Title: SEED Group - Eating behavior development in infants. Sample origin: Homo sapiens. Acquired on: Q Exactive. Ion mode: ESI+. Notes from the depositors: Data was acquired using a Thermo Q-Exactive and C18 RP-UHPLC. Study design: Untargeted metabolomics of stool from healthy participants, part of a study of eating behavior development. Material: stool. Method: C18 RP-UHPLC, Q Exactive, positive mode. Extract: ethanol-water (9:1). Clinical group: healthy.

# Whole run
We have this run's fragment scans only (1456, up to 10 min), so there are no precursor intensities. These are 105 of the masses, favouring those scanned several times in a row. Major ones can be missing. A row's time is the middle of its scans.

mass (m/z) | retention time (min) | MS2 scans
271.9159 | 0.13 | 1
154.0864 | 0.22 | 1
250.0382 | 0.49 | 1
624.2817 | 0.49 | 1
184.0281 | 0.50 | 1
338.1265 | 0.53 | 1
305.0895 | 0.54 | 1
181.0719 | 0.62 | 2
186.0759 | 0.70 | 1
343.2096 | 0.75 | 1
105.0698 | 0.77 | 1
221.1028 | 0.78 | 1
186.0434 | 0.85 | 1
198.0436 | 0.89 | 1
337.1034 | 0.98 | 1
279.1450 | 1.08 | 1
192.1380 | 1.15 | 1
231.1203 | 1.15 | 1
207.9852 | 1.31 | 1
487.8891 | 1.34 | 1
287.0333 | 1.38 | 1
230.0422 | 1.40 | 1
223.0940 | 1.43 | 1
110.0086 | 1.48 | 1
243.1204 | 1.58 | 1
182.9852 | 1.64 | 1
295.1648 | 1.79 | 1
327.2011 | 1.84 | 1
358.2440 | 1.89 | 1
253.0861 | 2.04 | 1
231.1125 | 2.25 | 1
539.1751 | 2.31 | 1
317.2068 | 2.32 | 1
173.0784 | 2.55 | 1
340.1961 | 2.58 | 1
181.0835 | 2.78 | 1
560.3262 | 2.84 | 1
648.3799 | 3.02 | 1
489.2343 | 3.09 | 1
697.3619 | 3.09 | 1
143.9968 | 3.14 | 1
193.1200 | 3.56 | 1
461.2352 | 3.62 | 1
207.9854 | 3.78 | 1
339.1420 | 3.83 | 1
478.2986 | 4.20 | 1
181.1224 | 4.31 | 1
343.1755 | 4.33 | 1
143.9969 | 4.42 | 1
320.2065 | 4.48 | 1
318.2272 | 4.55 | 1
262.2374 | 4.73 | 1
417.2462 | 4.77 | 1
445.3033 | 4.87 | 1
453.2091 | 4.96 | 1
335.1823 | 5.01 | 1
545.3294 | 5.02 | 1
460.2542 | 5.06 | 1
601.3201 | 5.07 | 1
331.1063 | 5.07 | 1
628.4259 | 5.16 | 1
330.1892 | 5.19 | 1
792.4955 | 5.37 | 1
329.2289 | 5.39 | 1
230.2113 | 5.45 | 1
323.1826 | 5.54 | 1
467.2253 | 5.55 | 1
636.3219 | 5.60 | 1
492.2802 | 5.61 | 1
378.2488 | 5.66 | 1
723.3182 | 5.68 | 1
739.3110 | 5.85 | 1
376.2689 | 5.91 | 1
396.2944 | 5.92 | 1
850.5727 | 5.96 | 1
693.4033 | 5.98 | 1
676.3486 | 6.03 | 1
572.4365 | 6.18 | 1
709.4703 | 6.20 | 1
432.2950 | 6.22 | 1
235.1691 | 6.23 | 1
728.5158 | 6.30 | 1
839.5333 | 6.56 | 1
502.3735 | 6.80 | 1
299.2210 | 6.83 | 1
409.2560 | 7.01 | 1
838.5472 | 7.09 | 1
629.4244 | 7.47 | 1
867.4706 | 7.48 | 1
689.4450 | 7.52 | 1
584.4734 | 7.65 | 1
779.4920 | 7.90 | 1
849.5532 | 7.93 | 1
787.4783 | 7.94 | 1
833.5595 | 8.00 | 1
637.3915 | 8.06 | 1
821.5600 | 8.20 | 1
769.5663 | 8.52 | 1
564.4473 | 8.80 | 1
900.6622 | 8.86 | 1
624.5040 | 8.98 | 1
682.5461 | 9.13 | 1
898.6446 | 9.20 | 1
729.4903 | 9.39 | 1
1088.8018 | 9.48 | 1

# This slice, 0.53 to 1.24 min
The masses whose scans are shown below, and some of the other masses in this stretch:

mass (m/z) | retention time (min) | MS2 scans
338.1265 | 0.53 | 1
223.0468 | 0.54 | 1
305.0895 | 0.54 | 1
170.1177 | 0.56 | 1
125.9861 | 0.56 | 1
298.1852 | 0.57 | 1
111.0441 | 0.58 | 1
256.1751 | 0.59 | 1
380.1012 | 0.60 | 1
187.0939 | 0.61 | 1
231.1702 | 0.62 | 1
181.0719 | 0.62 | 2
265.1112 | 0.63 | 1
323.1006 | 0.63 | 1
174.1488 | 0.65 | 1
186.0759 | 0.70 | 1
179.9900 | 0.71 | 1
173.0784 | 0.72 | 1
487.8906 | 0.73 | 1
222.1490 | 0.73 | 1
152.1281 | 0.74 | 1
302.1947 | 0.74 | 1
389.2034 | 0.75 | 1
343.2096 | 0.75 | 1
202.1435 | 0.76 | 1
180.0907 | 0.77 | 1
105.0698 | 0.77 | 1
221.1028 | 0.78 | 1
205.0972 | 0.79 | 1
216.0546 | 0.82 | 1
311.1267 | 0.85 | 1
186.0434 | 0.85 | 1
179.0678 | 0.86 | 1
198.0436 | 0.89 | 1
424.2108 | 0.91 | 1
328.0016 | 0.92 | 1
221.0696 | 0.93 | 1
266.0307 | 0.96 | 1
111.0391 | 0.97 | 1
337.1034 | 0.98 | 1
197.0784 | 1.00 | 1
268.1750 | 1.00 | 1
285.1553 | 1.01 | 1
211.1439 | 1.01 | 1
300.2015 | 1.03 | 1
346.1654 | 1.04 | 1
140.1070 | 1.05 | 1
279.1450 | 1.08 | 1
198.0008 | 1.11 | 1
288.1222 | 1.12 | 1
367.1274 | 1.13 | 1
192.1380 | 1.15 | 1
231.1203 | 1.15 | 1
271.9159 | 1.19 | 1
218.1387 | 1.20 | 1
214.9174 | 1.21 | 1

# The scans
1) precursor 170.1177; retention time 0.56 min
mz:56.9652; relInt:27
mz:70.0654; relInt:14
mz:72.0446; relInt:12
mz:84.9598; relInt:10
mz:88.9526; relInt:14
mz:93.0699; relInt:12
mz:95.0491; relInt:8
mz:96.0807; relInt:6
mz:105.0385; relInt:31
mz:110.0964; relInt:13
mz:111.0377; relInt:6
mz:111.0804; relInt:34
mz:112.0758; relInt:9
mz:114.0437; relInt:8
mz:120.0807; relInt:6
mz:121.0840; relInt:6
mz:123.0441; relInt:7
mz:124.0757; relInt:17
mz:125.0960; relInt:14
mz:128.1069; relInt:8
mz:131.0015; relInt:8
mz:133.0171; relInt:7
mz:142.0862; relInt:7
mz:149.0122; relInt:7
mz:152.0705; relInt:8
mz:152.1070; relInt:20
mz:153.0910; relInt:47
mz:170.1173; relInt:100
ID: Ion formula C9H16NO2+; adduct and structure open. (p = 0.99).
Peaks: 70.0654: C4H8N+; 72.0446: C3H6NO+ (C6H10O lost); 93.0699: C7H9+ (C2H7NO2 lost); 95.0491: C6H7O+ (C3H9NO lost); 96.0807: C6H10N+ (C3H6O2 lost); 110.0964: C7H12N+ (C2H4O2 lost); 111.0804: C7H11O+ (C2H5NO lost); 112.0758: C6H10NO+ (C3H6O lost); 120.0807: C8H10N+; 124.0757: C7H10NO+ (C2H6O lost); 125.0960: C8H13O+ (CH3NO lost); 128.1069: C7H14NO+ (C2H2O lost); 142.0862: C7H12NO2+ (C2H4 lost); 152.1070: C9H14NO+ (H2O lost); 153.0910: C9H13O2+ (NH3 lost); 170.1173: precursor

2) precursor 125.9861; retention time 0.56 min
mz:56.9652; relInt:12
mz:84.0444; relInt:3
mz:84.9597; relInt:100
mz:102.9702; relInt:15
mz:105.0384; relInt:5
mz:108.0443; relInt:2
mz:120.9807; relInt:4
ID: Likely calcium adduct ion: CaC3H4NO2+. (p = 0.65)

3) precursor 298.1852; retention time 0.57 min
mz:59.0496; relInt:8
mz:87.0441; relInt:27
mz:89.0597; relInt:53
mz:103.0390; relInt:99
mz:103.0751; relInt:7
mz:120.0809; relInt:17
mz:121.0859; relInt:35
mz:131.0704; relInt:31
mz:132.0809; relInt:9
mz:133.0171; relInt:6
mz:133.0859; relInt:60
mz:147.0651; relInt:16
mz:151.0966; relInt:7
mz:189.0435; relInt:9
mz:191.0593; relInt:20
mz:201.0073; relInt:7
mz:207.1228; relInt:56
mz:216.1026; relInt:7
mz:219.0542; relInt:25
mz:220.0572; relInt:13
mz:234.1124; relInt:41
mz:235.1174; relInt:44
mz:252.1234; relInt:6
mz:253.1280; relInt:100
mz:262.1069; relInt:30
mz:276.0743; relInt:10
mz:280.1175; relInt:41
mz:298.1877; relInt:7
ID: C12H28NO7+; most likely C12H24O7 as [M+NH4]+. No structure assigned. (p = 0.93). Class: Carboxylic acids and derivatives.
Ranked candidates for C12H24O7 [M+NH4]+: CCOC(=O)COCCOCCOCCOCCO 48%; not listed 52%
Peaks: 59.0496: C3H7O+; 87.0441: C4H7O2+; 89.0597: C4H9O2+; 103.0390: C4H7O3+; 103.0751: C5H11O2+; 121.0859: C5H13O3+; 131.0704: C6H11O3+; 147.0651: C6H11O4+; 151.0966: C6H15O4+; 207.1228: C9H19O5+ (C3H9NO2 lost); 235.1174: C10H19O6+; 253.1280: C10H21O7+ (C2H7N lost); 298.1877: precursor

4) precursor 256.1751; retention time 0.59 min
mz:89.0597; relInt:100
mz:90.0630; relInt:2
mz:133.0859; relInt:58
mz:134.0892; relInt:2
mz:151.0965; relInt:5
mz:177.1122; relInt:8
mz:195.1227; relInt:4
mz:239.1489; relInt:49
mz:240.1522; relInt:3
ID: C10H22O6, [M+NH4]+: pentaethylene glycol or an isomer (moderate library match). OCCOCCOCCOCCOCCO.
Peaks: 89.0597: C4H9O2+; 177.1122: C8H17O4+

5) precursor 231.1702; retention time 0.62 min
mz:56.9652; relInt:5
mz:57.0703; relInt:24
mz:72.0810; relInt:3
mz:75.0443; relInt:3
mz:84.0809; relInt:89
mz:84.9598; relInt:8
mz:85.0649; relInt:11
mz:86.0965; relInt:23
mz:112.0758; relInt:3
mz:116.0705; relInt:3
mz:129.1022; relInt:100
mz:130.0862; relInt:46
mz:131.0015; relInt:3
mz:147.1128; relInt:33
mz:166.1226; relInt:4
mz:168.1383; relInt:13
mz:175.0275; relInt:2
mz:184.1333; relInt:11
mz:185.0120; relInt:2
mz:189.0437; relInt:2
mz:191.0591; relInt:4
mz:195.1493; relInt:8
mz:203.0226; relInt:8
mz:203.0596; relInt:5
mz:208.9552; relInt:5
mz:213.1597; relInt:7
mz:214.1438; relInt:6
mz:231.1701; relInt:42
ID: C11H23N2O3+; most likely C11H22N2O3 as [M+H]+. No structure assigned. (p = 0.94). Class: Carboxylic acids and derivatives.
Peaks: 57.0703: C4H9+; 84.0809: C5H10N+; 85.0649: C5H9O+; 86.0965: C5H12N+; 129.1022: C6H13N2O+; 130.0862: C6H12NO2+; 147.1128: C6H15N2O2+ (C5H8O lost); 168.1383: C10H18NO+ (CH5NO2 lost); 184.1333: C10H18NO2+ (CH5NO lost); 195.1493: C11H19N2O+ (2 H2O lost); 213.1597: C11H21N2O2+ (H2O lost); 214.1438: C11H20NO3+ (NH3 lost); 231.1701: precursor

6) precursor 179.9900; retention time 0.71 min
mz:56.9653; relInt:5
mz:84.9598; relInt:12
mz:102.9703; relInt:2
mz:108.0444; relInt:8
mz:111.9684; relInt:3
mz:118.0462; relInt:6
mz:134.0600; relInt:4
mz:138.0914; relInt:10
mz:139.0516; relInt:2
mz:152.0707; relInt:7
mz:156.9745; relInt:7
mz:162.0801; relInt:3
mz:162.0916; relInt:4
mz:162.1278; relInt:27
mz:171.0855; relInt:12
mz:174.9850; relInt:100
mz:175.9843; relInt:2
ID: Reads as inorganic or metal-containing ion. This scan alone may not settle the call. (p = 0.77)

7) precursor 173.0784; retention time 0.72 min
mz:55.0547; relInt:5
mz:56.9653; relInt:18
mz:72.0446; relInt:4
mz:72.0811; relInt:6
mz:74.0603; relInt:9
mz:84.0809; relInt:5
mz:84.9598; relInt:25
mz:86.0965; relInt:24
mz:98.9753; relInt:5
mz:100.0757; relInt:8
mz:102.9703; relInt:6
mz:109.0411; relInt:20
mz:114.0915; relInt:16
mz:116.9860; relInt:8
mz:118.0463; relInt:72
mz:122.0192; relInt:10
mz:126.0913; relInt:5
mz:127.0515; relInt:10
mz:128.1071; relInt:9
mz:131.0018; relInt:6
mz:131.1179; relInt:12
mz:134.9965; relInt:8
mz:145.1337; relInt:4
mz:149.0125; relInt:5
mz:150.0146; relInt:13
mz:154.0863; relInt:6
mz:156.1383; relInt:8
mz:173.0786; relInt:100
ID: Low-mass fragments fit 100.0757 C5H10NO+. No confident formula. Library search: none.

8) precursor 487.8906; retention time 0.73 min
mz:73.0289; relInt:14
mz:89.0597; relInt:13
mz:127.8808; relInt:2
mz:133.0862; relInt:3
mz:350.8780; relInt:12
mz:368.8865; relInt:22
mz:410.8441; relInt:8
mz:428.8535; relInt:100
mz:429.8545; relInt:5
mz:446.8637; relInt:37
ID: Reads as inorganic or metal-containing ion. (p = 0.80)

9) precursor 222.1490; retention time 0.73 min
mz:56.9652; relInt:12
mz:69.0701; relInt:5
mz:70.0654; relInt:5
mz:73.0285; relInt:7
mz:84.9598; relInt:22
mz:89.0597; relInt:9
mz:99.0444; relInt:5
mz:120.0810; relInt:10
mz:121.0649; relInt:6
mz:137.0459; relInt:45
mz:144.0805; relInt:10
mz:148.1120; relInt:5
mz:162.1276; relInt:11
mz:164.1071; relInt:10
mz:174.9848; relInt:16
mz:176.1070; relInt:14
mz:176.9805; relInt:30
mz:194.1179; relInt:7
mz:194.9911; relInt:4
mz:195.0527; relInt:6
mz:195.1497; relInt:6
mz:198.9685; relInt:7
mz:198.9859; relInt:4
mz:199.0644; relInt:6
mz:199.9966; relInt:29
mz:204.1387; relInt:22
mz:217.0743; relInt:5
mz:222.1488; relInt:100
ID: Tentative composition C13H20NO2+.

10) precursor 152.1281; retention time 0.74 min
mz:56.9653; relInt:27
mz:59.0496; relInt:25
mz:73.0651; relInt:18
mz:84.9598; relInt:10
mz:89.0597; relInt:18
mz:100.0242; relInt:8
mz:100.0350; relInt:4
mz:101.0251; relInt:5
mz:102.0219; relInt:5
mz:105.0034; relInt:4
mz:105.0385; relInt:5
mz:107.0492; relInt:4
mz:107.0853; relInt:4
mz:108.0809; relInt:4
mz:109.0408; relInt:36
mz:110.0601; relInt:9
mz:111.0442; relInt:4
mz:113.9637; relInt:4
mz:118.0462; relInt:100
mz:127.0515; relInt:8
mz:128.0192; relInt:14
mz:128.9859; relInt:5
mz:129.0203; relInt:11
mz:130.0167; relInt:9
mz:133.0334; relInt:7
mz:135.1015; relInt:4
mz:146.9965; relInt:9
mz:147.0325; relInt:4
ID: Tentative composition C6H18NO3+. Much of the strong signal is not assigned to this ion.

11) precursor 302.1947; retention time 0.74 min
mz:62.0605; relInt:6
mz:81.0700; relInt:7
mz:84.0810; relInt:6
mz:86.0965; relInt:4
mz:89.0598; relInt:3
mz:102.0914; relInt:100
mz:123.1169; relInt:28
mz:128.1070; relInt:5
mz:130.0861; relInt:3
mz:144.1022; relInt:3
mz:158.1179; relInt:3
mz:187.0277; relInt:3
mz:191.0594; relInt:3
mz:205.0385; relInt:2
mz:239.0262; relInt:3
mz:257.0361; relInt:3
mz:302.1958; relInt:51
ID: [M+H]+ of C15H27NO5; best candidate, uncertain: CC1(C)CC(OC(=O)CCC(=O)O)CC(C)(C)N1CCO. (p = 0.69).
Ranked candidates for C15H27NO5 [M+H]+: CC1(C)CC(OC(=O)CCC(=O)O)CC(C)(C)N1CCO 69%; not listed 31%
Peaks: 62.0605: C2H8NO+; 81.0700: C6H9+; 84.0810: C5H10N+; 102.0914: C5H12NO+; 123.1169: C9H15+; 128.1070: C7H14NO+; 302.1958: precursor

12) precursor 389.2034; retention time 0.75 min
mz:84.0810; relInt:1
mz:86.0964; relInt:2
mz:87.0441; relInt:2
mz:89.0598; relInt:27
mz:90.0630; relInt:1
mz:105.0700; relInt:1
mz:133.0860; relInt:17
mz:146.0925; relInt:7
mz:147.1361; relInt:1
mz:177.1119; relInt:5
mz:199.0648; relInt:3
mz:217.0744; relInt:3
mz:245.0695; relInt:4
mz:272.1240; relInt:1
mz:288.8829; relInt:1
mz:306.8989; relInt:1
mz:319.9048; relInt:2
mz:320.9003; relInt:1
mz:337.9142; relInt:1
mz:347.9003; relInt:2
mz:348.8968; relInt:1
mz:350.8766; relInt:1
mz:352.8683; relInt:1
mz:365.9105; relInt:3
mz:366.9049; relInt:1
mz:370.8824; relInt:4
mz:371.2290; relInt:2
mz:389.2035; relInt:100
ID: C16H29N4O7+; most likely C16H28N4O7 as [M+H]+. No structure assigned. This scan alone may not settle the call. (p = 0.85).
Peaks: 84.0810: C5H10N+; 86.0964: C5H12N+; 87.0441: C4H7O2+; 89.0598: C4H9O2+; 146.0925: C5H12N3O2+; 177.1119: C8H17O4+; 389.2035: precursor

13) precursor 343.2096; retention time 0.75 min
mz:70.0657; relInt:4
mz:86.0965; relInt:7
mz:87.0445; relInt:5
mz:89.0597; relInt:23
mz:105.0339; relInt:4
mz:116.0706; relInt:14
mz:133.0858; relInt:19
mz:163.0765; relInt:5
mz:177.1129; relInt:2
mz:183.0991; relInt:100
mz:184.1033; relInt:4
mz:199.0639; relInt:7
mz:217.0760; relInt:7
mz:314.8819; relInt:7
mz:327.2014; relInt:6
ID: Low-mass fragments fit 116.0706 C5H10NO2+, 89.0597 C4H9O2+, 87.0445 C4H7O2+, 86.0965 C5H12N+. No confident formula. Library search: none.

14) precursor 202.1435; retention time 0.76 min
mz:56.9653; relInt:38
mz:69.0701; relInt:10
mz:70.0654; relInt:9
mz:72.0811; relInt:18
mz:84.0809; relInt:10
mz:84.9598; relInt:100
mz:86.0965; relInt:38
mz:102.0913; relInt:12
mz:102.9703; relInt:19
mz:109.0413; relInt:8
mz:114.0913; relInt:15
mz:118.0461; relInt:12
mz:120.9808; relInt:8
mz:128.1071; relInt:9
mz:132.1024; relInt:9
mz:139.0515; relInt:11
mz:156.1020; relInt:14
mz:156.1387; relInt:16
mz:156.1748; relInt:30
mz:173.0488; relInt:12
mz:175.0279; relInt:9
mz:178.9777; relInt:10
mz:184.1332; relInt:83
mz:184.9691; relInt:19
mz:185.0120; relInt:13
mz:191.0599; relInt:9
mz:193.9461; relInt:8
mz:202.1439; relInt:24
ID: C10H20NO3+; most likely C10H19NO3 as [M+H]+. No structure assigned.

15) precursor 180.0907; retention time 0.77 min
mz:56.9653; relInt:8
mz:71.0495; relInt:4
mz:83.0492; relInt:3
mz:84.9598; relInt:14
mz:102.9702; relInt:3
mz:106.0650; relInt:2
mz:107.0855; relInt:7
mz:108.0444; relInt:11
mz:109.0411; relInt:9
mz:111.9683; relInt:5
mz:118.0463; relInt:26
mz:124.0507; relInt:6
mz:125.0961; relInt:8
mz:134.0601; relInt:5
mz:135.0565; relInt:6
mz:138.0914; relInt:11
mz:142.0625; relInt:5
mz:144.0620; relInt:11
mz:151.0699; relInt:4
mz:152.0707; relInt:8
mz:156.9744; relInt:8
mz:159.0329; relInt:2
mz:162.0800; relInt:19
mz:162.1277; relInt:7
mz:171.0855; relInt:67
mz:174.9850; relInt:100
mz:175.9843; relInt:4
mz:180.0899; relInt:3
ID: Losses from the precursor: H2O to 162.0800. Low-mass fragments fit 152.0707 C8H10NO2+, 138.0914 C8H12NO+, 108.0444 C6H6NO+, 107.0855 C8H11+. No confident formula. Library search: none.

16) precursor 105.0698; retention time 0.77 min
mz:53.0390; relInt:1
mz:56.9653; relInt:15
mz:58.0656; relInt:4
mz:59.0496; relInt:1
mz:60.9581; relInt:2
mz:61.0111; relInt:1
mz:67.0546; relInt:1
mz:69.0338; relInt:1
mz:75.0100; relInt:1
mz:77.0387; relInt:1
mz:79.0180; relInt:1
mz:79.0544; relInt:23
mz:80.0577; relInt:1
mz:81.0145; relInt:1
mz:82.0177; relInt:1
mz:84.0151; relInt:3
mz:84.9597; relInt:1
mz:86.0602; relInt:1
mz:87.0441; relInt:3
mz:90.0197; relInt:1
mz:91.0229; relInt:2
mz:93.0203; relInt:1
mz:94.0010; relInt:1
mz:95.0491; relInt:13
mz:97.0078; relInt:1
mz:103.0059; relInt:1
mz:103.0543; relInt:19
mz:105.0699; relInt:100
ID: Ion formula C8H9+; adduct and structure open.

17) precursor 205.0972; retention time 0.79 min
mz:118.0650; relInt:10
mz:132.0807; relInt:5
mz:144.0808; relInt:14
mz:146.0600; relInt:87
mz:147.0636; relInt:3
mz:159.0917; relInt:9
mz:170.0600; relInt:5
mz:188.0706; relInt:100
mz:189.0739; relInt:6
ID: Neutral formula C11H12N2O2 ([M+H]+); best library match Tryptophan, SMILES NC(Cc1c[nH]c2ccccc12)C(=O)O. Alternative with the same formula: O=C(O)CNCc1c[nH]c2ccccc12.
Peaks: 118.0650: C8H8N+ (C3H5NO2 lost); 132.0807: C9H10N+ (C2H3NO2 lost); 144.0808: C10H10N+ (CH3NO2 lost); 146.0600: C9H8NO+ (C2H5NO lost); 159.0917: C10H11N2+ (CH2O2 lost); 170.0600: C11H8NO+ (H2O + NH3 lost); 188.0706: C11H10NO2+ (NH3 lost)

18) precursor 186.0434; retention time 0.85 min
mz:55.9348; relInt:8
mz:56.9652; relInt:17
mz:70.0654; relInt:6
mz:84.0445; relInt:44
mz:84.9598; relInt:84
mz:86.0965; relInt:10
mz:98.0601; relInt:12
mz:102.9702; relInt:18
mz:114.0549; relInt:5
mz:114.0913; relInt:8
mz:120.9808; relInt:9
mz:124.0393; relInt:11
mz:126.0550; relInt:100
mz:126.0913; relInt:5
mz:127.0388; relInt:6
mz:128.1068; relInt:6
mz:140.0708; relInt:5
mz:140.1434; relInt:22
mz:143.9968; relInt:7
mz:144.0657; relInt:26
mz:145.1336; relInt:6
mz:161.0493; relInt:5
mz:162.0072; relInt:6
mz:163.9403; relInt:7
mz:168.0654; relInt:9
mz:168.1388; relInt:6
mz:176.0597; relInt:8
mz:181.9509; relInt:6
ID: Low-mass fragments fit 98.0601 C5H8NO+, 84.0445 C4H6NO+, 70.0654 C4H8N+. No confident formula. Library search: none.

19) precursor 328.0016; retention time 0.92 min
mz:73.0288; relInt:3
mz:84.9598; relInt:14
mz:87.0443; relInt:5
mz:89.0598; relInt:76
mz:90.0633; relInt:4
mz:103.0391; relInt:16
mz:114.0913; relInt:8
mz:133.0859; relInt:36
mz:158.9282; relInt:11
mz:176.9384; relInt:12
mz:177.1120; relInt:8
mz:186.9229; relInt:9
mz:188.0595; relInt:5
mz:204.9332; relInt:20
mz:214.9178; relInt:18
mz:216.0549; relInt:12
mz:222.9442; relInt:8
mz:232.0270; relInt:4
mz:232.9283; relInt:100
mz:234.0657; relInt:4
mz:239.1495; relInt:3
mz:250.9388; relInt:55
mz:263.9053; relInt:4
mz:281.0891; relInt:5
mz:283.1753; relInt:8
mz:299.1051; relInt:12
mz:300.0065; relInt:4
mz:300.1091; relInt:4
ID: Low-mass fragments fit 114.0913 C6H12NO+, 103.0391 C4H7O3+, 89.0598 C4H9O2+. No confident formula. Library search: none.

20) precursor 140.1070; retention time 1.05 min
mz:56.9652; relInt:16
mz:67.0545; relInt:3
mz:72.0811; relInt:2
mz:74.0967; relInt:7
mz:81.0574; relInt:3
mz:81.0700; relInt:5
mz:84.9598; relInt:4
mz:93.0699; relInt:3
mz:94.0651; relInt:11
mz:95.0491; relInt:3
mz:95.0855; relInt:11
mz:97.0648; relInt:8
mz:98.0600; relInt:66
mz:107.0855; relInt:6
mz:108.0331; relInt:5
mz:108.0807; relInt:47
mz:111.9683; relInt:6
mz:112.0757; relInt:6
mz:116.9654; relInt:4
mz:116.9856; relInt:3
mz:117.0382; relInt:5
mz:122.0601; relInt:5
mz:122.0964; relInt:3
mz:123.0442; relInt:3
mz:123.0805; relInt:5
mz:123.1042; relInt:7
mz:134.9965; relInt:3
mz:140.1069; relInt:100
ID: C8H14NO+; most likely C8H13NO as [M+H]+. No structure assigned. (p = 0.94).
Peaks: 67.0545: C5H7+ (C3H7NO lost); 74.0967: C4H12N+ (C4H2O lost); 81.0700: C6H9+ (C2H5NO lost); 93.0699: C7H9+ (CH5NO lost); 94.0651: C6H8N+ (C2H6O lost); 95.0855: C7H11+ (CH3NO lost); 97.0648: C6H9O+ (C2H5N lost); 98.0600: C5H8NO+ (C3H6 lost); 108.0807: C7H10N+ (CH4O lost); 112.0757: C6H10NO+ (C2H4 lost); 122.0964: C8H12N+ (H2O lost); 123.0805: C8H11O+ (NH3 lost); 140.1069: precursor

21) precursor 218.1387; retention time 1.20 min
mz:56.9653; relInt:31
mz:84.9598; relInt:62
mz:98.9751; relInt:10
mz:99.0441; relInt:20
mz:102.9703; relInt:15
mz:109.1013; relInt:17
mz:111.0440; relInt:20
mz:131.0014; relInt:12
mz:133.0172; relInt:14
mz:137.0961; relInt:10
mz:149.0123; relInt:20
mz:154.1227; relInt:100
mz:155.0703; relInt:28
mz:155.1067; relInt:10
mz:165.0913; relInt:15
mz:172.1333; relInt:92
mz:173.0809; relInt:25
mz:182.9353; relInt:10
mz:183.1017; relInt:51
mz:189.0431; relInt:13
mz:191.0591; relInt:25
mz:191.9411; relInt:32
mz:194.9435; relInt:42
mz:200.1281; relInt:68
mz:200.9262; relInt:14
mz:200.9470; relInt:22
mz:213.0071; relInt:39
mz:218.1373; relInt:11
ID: Ion formula C10H20NO4+; adduct and structure open. (p = 1.00). Class: Carboxylic acids and derivatives.
Peaks: 99.0441: C5H7O2+; 109.1013: C8H13+; 111.0440: C6H7O2+; 137.0961: C9H13O+; 154.1227: C9H16NO+ (CH2O2 + H2O lost); 155.0703: C8H11O3+; 155.1067: C9H15O2+ (CH5NO2 lost); 165.0913: C10H13O2+ (2 H2O + NH3 lost); 172.1333: C9H18NO2+ (CH2O2 lost); 173.0809: C8H13O4+ (C2H7N lost); 183.1017: C10H15O3+ (H2O + NH3 lost); 200.1281: C10H18NO3+ (H2O lost); 218.1373: precursor

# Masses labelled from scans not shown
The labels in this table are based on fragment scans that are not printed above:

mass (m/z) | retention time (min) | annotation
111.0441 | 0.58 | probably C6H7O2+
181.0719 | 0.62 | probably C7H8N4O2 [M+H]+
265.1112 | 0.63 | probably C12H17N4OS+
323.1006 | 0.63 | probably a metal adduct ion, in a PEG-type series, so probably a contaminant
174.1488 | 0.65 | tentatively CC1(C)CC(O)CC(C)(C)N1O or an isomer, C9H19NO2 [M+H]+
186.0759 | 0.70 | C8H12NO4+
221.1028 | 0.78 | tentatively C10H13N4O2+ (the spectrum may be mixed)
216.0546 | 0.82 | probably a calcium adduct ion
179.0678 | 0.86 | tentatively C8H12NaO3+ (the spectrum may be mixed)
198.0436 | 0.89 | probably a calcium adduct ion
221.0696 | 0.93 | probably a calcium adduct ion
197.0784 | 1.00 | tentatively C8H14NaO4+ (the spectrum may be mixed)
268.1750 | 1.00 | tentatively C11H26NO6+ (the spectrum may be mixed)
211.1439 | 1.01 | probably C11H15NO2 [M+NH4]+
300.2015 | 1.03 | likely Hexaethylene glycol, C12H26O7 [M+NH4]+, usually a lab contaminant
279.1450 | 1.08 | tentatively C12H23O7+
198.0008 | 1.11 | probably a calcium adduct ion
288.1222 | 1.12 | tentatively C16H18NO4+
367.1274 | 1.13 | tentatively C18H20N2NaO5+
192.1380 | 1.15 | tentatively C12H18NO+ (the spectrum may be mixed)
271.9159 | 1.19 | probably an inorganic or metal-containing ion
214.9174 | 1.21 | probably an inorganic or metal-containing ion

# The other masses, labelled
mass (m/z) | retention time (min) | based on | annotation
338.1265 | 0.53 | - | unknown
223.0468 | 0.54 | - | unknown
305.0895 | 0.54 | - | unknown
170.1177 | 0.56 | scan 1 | C9H16NO2+
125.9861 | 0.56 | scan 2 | probably a calcium adduct ion
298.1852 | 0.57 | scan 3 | probably C12H24O7 [M+NH4]+
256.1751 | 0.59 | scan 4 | tentatively pentaethylene glycol or an isomer, C10H22O6 [M+NH4]+, usually a lab contaminant
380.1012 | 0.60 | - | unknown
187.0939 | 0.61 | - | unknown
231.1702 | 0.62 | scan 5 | probably C11H22N2O3 [M+H]+
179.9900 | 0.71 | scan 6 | probably an inorganic or metal-containing ion
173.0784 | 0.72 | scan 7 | unknown
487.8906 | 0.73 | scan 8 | probably an inorganic or metal-containing ion
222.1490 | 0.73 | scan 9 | tentatively C13H20NO2+
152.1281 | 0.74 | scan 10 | tentatively C6H18NO3+ (the spectrum may be mixed)
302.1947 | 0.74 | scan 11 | tentatively CC1(C)CC(OC(=O)CCC(=O)O)CC(C)(C)N1CCO, C15H27NO5 [M+H]+, usually a lab contaminant
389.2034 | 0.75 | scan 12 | probably C16H28N4O7 [M+H]+
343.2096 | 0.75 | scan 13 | unknown
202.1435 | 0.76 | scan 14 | probably C10H19NO3 [M+H]+
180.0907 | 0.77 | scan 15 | unknown
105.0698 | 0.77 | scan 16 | probably C8H9+
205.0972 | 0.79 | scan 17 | putatively Tryptophan or an isomer, C11H12N2O2 [M+H]+
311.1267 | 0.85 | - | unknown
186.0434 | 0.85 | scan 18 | unknown
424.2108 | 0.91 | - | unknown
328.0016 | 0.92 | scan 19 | unknown
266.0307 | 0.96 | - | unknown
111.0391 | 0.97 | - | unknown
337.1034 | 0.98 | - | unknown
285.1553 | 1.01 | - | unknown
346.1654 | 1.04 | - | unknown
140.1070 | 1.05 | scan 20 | probably C8H13NO [M+H]+
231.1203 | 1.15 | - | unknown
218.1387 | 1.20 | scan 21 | C10H20NO4+